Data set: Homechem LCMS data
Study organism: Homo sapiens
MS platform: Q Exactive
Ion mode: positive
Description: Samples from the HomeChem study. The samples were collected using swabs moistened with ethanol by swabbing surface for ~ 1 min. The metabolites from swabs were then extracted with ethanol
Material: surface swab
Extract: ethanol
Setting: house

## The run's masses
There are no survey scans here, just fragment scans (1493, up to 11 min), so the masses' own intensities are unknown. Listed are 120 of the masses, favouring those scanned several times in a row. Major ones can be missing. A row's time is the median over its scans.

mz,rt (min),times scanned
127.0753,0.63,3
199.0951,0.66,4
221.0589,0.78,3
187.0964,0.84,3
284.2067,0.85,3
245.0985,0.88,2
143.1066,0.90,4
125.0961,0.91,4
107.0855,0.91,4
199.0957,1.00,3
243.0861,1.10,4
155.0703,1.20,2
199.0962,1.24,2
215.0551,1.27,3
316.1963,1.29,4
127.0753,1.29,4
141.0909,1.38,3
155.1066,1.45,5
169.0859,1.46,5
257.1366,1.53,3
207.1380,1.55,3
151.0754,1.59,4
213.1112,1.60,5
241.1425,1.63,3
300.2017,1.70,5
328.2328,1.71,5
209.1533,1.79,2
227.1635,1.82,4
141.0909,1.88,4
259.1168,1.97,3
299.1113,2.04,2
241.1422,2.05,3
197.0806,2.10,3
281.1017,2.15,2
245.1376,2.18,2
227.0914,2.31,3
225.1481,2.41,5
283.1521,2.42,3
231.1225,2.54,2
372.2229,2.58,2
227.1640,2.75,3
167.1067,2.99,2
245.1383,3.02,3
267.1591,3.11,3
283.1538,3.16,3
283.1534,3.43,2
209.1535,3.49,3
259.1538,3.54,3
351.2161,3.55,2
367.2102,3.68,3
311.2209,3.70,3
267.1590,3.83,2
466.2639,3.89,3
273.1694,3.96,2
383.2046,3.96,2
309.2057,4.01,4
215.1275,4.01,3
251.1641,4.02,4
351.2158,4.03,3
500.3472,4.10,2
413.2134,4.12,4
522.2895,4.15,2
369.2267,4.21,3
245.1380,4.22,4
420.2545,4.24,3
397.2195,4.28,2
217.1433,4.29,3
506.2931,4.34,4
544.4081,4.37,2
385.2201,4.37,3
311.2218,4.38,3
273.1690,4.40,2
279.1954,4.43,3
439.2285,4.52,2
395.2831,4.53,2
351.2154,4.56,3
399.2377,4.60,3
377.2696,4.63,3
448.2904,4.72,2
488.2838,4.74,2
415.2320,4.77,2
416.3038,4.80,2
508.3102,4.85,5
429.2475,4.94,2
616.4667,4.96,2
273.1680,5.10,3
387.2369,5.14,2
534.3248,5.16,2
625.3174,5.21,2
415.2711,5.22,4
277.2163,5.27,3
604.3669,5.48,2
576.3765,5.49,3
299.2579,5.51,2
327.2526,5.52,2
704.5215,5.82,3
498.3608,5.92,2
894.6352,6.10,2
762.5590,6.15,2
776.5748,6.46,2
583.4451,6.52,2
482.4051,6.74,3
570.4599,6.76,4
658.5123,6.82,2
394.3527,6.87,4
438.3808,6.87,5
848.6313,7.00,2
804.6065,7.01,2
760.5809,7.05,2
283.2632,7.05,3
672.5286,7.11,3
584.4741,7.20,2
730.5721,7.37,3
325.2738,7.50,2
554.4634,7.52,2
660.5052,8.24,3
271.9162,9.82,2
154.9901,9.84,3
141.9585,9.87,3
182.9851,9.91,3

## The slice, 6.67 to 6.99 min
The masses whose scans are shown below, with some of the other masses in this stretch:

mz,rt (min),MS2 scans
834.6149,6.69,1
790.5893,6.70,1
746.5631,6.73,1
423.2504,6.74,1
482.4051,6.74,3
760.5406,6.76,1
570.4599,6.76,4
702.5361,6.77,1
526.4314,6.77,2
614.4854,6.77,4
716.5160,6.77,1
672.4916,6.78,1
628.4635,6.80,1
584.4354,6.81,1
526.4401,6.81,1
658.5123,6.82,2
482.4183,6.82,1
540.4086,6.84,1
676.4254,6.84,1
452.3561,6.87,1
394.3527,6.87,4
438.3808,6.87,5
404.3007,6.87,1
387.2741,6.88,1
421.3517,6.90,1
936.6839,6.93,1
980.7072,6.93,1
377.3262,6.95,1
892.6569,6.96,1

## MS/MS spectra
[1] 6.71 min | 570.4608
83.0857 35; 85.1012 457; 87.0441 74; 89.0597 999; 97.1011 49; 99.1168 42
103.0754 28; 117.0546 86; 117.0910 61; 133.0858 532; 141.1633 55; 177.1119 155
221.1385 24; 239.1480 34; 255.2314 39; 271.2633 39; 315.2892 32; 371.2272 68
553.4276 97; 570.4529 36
Small ions: 141.1633 C10H21+, 133.0858 C6H13O3+, 117.0910 C6H13O2+, 117.0546 C5H9O3+, 89.0597 C4H9O2+, 87.0441 C4H7O2+, 85.1012 C6H13+. Possible markers: 133.0858 (polyethylene glycol unit), 89.0597 (polyethylene glycol unit).

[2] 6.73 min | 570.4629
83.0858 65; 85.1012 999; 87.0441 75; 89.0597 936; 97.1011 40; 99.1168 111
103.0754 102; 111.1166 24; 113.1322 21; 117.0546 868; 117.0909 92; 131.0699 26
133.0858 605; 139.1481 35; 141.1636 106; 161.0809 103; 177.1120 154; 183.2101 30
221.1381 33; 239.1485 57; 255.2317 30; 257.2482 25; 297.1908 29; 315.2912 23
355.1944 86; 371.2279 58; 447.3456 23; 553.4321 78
Small ions: 161.0809 C7H13O4+, 141.1636 C10H21+, 133.0858 C6H13O3+, 117.0909 C6H13O2+, 117.0546 C5H9O3+, 103.0754 C5H11O2+, 99.1168 C7H15+, 89.0597 C4H9O2+, 87.0441 C4H7O2+, 85.1012 C6H13+, 83.0858 C6H11+. Possible markers: 133.0858 (polyethylene glycol unit), 89.0597 (polyethylene glycol unit).

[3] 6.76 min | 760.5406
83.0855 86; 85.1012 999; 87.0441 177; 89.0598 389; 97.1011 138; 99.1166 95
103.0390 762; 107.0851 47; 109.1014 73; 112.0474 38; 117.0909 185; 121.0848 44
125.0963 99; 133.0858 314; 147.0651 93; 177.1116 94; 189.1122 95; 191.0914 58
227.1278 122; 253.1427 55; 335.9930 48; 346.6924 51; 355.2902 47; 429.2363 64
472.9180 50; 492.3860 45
Small ions: 147.0651 C6H11O4+, 133.0858 C6H13O3+, 125.0963 C8H13O+, 117.0909 C6H13O2+, 109.1014 C8H13+, 103.0390 C4H7O3+, 99.1166 C7H15+, 97.1011 C7H13+, 89.0598 C4H9O2+, 87.0441 C4H7O2+, 85.1012 C6H13+, 83.0855 C6H11+. Possible markers: 133.0858 (polyethylene glycol unit), 89.0598 (polyethylene glycol unit).

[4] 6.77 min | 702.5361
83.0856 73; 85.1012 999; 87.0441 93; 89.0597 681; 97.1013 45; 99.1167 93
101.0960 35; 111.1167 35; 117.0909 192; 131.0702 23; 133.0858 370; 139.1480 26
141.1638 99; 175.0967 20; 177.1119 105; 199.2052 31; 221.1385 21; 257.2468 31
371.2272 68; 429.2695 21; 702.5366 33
Likely formula C35H72O12 ([M+NH4]+, ion C35H76NO12+).
Structure candidates for C35H72O12 [M+NH4]+, most likely first:
- CCCCCCCCCCCCCOCCOCCOCCOCCOCCOCCOCCOCCOCCOCCOCCO: 47%
- CC(C)CCCCCCCCCCOCCOCCOCCOCCOCCOCCOCCOCCOCCOCCOCCO: 4%
- not listed: 49%
Assigned peaks:
- 702.5366 C35H76NO12+ precursor
- 371.2272 C16H35O9+
- 177.1119 C8H17O4+
- 141.1638 C10H21+
- 133.0858 C6H13O3+
- 117.0909 C6H13O2+
- 99.1167 C7H15+
- 97.1013 C7H13+
- 89.0597 C4H9O2+
- 87.0441 C4H7O2+
- 85.1012 C6H13+
- 83.0856 C6H11+

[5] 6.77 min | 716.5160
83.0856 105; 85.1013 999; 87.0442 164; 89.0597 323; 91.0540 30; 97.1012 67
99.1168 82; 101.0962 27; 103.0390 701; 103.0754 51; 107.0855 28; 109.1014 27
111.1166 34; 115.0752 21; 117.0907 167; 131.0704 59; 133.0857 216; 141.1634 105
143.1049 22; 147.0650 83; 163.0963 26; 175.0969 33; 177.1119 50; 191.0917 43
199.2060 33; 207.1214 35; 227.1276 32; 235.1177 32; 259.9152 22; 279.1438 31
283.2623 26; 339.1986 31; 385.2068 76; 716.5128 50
Likely formula C35H70O13 ([M+NH4]+, ion C35H74NO13+). Class: Carboxylic acids and derivatives. This scan alone may not settle the call.
Structure candidates for C35H70O13 [M+NH4]+, most likely first:
- CCCCCCCCCCCCCOCCOCCOCCOCCOCCOCCOCCOCCOCCOCCOCC(=O)O: 19%
- CCCCCCCCCOCCOCCOCCOCCOCCOCCOCCOCCOCCOCCOCC(=O)OC(C)(C)C (in silico): 4%
- not listed: 77%
Assigned peaks:
- 716.5128 C35H74NO13+ precursor
- 385.2068 C16H33O10+
- 191.0917 C8H15O5+
- 177.1119 C8H17O4+
- 147.0650 C6H11O4+
- 141.1634 C10H21+
- 133.0857 C6H13O3+
- 131.0704 C6H11O3+
- 117.0907 C6H13O2+
- 103.0754 C5H11O2+
- 103.0390 C4H7O3+
- 99.1168 C7H15+
- 97.1012 C7H13+
- 89.0597 C4H9O2+
- 87.0442 C4H7O2+
- 85.1013 C6H13+
- 83.0856 C6H11+

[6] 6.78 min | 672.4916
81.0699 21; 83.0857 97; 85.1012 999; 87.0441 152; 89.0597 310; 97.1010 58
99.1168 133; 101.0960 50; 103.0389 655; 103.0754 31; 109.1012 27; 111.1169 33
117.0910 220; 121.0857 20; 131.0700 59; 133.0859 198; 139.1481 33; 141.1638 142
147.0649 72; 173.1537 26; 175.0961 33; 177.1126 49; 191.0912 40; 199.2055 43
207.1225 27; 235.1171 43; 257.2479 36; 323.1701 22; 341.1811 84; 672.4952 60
Ion formula probably C33H70NO12+. The call may need more than this one scan.
Assigned peaks:
- 672.4952 C33H70NO12+ precursor
- 341.1811 C14H29O9+
- 235.1171 C10H19O6+
- 199.2055 C13H27O+
- 191.0912 C8H15O5+
- 177.1126 C8H17O4+
- 147.0649 C6H11O4+
- 141.1638 C10H21+
- 133.0859 C6H13O3+
- 131.0700 C6H11O3+
- 117.0910 C6H13O2+
- 103.0389 C4H7O3+
- 101.0960 C6H13O+
- 99.1168 C7H15+
- 97.1010 C7H13+
- 89.0597 C4H9O2+
- 87.0441 C4H7O2+
- 85.1012 C6H13+
- 83.0857 C6H11+

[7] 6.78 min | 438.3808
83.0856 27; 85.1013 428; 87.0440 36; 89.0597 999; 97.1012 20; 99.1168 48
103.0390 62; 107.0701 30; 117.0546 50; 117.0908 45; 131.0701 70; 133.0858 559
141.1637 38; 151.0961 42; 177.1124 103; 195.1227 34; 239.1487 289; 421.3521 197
Small ions: 133.0858 C6H13O3+, 131.0701 C6H11O3+, 117.0546 C5H9O3+, 103.0390 C4H7O3+, 89.0597 C4H9O2+, 85.1013 C6H13+. Possible markers: 133.0858 (polyethylene glycol unit), 89.0597 (polyethylene glycol unit).

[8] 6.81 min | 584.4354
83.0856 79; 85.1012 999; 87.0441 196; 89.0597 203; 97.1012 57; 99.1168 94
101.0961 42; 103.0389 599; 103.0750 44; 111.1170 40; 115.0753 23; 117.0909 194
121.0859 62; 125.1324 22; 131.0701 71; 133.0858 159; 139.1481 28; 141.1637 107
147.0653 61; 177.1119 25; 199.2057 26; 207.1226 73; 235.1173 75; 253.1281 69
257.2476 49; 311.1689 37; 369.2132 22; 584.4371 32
Likely formula C29H58O10 ([M+NH4]+, ion C29H62NO10+). Class: Carboxylic acids and derivatives.
Structure candidates for C29H58O10 [M+NH4]+, most likely first:
- CCCCCCCCCCCCCOCCOCCOCCOCCOCCOCCOCCOCC(=O)O: 41%
- not listed: 59%
Assigned peaks:
- 584.4371 C29H62NO10+ precursor
- 257.2476 C16H33O2+
- 253.1281 C10H21O7+
- 235.1173 C10H19O6+
- 207.1226 C9H19O5+
- 147.0653 C6H11O4+
- 141.1637 C10H21+
- 133.0858 C6H13O3+
- 131.0701 C6H11O3+
- 121.0859 C5H13O3+
- 117.0909 C6H13O2+
- 111.1170 C8H15+
- 103.0750 C5H11O2+
- 103.0389 C4H7O3+
- 101.0961 C6H13O+
- 99.1168 C7H15+
- 97.1012 C7H13+
- 89.0597 C4H9O2+
- 87.0441 C4H7O2+
- 85.1012 C6H13+
- 83.0856 C6H11+

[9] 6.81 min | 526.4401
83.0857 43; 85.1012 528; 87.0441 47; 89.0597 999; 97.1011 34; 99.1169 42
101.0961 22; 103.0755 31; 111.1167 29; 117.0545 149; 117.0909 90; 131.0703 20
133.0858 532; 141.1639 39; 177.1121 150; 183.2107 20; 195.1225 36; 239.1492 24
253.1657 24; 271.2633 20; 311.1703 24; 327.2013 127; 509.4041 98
Small ions: 133.0858 C6H13O3+, 117.0909 C6H13O2+, 117.0545 C5H9O3+, 89.0597 C4H9O2+, 85.1012 C6H13+. Possible markers: 133.0858 (polyethylene glycol unit), 89.0597 (polyethylene glycol unit).

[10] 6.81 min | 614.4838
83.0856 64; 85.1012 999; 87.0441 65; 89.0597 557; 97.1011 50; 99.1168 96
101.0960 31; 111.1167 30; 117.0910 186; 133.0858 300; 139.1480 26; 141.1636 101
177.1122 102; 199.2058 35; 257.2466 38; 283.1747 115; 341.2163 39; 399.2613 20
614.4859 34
Likely formula C31H64O10 ([M+NH4]+, ion C31H68NO10+). Class: Organooxygen compounds.
Structure candidates for C31H64O10 [M+NH4]+, most likely first:
- CCCCCCCCCCOCCOCCOCCOCCOCCOCCOCCOCCOCCOC(C)C: 18%
- not listed: 82%
Assigned peaks:
- 614.4859 C31H68NO10+ precursor
- 283.1747 C12H27O7+
- 177.1122 C8H17O4+
- 141.1636 C10H21+
- 133.0858 C6H13O3+
- 117.0910 C6H13O2+
- 99.1168 C7H15+
- 97.1011 C7H13+
- 89.0597 C4H9O2+
- 87.0441 C4H7O2+
- 85.1012 C6H13+
- 83.0856 C6H11+

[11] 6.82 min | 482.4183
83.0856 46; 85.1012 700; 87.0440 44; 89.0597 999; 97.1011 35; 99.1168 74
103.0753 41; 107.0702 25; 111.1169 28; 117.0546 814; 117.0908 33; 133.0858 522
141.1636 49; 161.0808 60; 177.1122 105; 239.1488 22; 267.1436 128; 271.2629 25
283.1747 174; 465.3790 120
Small ions: 161.0808 C7H13O4+, 133.0858 C6H13O3+, 117.0546 C5H9O3+, 99.1168 C7H15+, 89.0597 C4H9O2+, 85.1012 C6H13+. Possible markers: 133.0858 (polyethylene glycol unit), 89.0597 (polyethylene glycol unit).

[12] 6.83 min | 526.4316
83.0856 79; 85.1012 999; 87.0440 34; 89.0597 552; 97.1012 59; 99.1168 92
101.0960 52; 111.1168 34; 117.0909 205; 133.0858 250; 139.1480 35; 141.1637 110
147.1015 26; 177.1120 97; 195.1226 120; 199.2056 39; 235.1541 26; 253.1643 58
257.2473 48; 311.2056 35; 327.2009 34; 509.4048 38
Likely formula C27H56O8 ([M+NH4]+, ion C27H60NO8+). Class: Organooxygen compounds. This scan alone may not settle the call.
Assigned peaks:
- 257.2473 C16H33O2+
- 253.1643 C11H25O6+
- 195.1226 C8H19O5+
- 141.1637 C10H21+
- 117.0909 C6H13O2+
- 101.0960 C6H13O+
- 99.1168 C7H15+
- 97.1012 C7H13+
- 85.1012 C6H13+
- 83.0856 C6H11+

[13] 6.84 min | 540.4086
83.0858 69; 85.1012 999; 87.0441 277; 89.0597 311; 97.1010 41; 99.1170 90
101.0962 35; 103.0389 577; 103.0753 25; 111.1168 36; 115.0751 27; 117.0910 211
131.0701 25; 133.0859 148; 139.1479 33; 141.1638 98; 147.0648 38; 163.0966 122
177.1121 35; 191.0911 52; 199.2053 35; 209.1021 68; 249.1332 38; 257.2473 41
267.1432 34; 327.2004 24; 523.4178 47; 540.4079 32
Likely formula C27H54O9 ([M+NH4]+, ion C27H58NO9+). This scan alone may not settle the call.
Assigned peaks:
- 540.4079 C27H58NO9+ precursor
- 257.2473 C16H33O2+
- 209.1021 C8H17O6+
- 191.0911 C8H15O5+
- 163.0966 C7H15O4+
- 141.1638 C10H21+
- 133.0859 C6H13O3+
- 117.0910 C6H13O2+
- 103.0389 C4H7O3+
- 99.1170 C7H15+
- 97.1010 C7H13+
- 89.0597 C4H9O2+
- 87.0441 C4H7O2+
- 85.1012 C6H13+
- 83.0858 C6H11+

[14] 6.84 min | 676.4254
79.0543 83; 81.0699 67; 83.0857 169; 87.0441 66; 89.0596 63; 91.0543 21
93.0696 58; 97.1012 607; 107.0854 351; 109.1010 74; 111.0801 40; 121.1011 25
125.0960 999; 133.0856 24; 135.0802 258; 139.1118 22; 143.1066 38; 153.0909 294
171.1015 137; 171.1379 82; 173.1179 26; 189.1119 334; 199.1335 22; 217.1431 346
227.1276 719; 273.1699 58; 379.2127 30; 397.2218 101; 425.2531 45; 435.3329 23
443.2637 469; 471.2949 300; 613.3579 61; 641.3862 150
Likely formula C34H58O12 ([M+NH4]+, ion C34H62NO12+).
Assigned peaks:
- 613.3579 C32H53O11+
- 471.2949 C25H43O8+
- 443.2637 C23H39O8+
- 425.2531 C23H37O7+
- 397.2218 C21H33O7+
- 273.1699 C14H25O5+
- 227.1276 C12H19O4+
- 217.1431 C11H21O4+
- 189.1119 C9H17O4+
- 171.1379 C10H19O2+
- 171.1015 C9H15O3+
- 153.0909 C9H13O2+
- 135.0802 C9H11O+
- 125.0960 C8H13O+
- 111.0801 C7H11O+
- 109.1010 C8H13+
- 107.0854 C8H11+
- 97.1012 C7H13+
- 93.0696 C7H9+
- 89.0596 C4H9O2+
- 87.0441 C4H7O2+
- 83.0857 C6H11+
- 81.0699 C6H9+
- 79.0543 C6H7+

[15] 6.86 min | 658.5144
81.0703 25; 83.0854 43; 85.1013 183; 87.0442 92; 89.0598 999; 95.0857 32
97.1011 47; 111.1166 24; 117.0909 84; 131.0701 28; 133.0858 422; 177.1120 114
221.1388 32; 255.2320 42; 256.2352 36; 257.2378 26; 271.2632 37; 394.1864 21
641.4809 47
Small ions: 133.0858 C6H13O3+, 117.0909 C6H13O2+, 89.0598 C4H9O2+, 87.0442 C4H7O2+, 85.1013 C6H13+. Possible markers: 133.0858 (polyethylene glycol unit), 89.0598 (polyethylene glycol unit).

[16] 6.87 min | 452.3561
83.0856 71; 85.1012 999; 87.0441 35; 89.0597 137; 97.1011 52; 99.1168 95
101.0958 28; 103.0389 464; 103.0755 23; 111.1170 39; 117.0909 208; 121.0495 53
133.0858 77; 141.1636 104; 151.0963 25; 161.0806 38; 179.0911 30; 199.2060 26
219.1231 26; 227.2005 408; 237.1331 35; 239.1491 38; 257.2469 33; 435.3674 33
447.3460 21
Likely formula C23H46O7 ([M+NH4]+, ion C23H50NO7+). This scan alone may not settle the call.
Assigned peaks:
- 227.2005 C14H27O2+
- 141.1636 C10H21+
- 133.0858 C6H13O3+
- 121.0495 C4H9O4+
- 117.0909 C6H13O2+
- 103.0389 C4H7O3+
- 99.1168 C7H15+
- 97.1011 C7H13+
- 89.0597 C4H9O2+
- 85.1012 C6H13+
- 83.0856 C6H11+

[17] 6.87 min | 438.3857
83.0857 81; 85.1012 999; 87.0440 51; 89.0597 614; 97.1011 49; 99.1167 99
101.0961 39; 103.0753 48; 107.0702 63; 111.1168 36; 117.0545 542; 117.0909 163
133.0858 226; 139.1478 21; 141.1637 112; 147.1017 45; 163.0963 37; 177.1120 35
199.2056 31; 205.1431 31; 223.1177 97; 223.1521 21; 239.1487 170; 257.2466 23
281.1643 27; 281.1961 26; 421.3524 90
Small ions: 141.1637 C10H21+, 133.0858 C6H13O3+, 117.0909 C6H13O2+, 117.0545 C5H9O3+, 107.0702 C4H11O3+, 99.1167 C7H15+, 89.0597 C4H9O2+, 87.0440 C4H7O2+, 85.1012 C6H13+, 83.0857 C6H11+. Possible markers: 133.0858 (polyethylene glycol unit), 89.0597 (polyethylene glycol unit).

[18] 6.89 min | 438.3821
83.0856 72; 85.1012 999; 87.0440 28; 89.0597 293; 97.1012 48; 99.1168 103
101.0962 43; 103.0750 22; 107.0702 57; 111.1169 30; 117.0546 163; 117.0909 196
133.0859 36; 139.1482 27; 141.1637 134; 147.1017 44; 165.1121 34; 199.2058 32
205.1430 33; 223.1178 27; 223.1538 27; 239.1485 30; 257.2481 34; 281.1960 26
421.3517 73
Small ions: 141.1637 C10H21+, 117.0909 C6H13O2+, 117.0546 C5H9O3+, 107.0702 C4H11O3+, 99.1168 C7H15+, 89.0597 C4H9O2+, 85.1012 C6H13+, 83.0856 C6H11+. Possible markers: 89.0597 (polyethylene glycol unit).

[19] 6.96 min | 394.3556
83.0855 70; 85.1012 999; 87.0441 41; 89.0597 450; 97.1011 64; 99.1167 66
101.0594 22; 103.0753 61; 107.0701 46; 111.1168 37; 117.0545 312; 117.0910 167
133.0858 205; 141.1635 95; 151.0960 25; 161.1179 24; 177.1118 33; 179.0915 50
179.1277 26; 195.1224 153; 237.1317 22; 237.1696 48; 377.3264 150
Small ions: 141.1635 C10H21+, 133.0858 C6H13O3+, 117.0910 C6H13O2+, 117.0545 C5H9O3+, 103.0753 C5H11O2+, 99.1167 C7H15+, 97.1011 C7H13+, 89.0597 C4H9O2+, 85.1012 C6H13+, 83.0855 C6H11+. Possible markers: 133.0858 (polyethylene glycol unit), 89.0597 (polyethylene glycol unit).

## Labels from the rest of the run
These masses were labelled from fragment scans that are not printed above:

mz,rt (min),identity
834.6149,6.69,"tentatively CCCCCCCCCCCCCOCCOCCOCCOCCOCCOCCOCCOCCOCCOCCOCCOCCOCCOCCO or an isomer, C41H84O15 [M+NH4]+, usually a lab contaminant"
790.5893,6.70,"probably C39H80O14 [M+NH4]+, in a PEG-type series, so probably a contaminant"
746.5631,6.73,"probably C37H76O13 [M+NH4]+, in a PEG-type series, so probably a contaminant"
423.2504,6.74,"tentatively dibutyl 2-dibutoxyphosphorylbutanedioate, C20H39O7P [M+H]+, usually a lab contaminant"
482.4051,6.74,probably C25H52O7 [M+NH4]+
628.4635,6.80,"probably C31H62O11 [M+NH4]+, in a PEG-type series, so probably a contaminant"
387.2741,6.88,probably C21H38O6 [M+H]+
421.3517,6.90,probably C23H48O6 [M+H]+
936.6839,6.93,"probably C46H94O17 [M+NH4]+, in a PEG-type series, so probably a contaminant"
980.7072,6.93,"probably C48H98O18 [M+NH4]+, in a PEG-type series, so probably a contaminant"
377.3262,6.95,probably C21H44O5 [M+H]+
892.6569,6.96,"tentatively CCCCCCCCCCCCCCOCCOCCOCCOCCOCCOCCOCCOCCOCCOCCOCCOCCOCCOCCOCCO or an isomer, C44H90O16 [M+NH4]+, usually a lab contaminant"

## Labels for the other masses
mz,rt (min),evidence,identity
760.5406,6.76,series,"likely a PEG-type polymer or detergent, one of a series 44.026 Da apart in neutral mass"
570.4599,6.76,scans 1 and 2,unlabelled
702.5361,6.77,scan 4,"probably C35H72O12 [M+NH4]+, in a PEG-type series, so probably a contaminant"
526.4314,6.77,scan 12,probably C27H56O8 [M+NH4]+
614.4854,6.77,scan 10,probably C31H64O10 [M+NH4]+
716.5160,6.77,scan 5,"probably C35H70O13 [M+NH4]+, in a PEG-type series, so probably a contaminant"
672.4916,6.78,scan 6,"tentatively C33H70NO12+, in a PEG-type series, so probably a contaminant"
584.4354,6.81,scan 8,"probably C29H58O10 [M+NH4]+, in a PEG-type series, so probably a contaminant"
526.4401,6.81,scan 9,unlabelled
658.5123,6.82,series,"likely a PEG-type polymer or detergent, one of a series 44.026 Da apart in neutral mass"
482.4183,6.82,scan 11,unlabelled
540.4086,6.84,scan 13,"probably C27H54O9 [M+NH4]+, in a PEG-type series, so probably a contaminant"
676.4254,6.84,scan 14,probably C34H58O12 [M+NH4]+
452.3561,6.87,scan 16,probably C23H46O7 [M+NH4]+
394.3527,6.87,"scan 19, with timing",probably [M+NH4]+ of the molecule that gives 377.3262 (C21H44O5)
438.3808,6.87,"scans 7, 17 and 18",unlabelled
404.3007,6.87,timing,probably [M+NH4]+ of the molecule that gives 387.2741 (C21H38O6)

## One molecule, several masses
- At 6.88 min, 2 masses probably come from one molecule, C21H38O6: 387.2741 [M+H]+ and 404.3007 [M+NH4]+.
- At 6.95 min, 2 masses probably come from one molecule, C21H44O5: 377.3262 [M+H]+ and 394.3527 [M+NH4]+.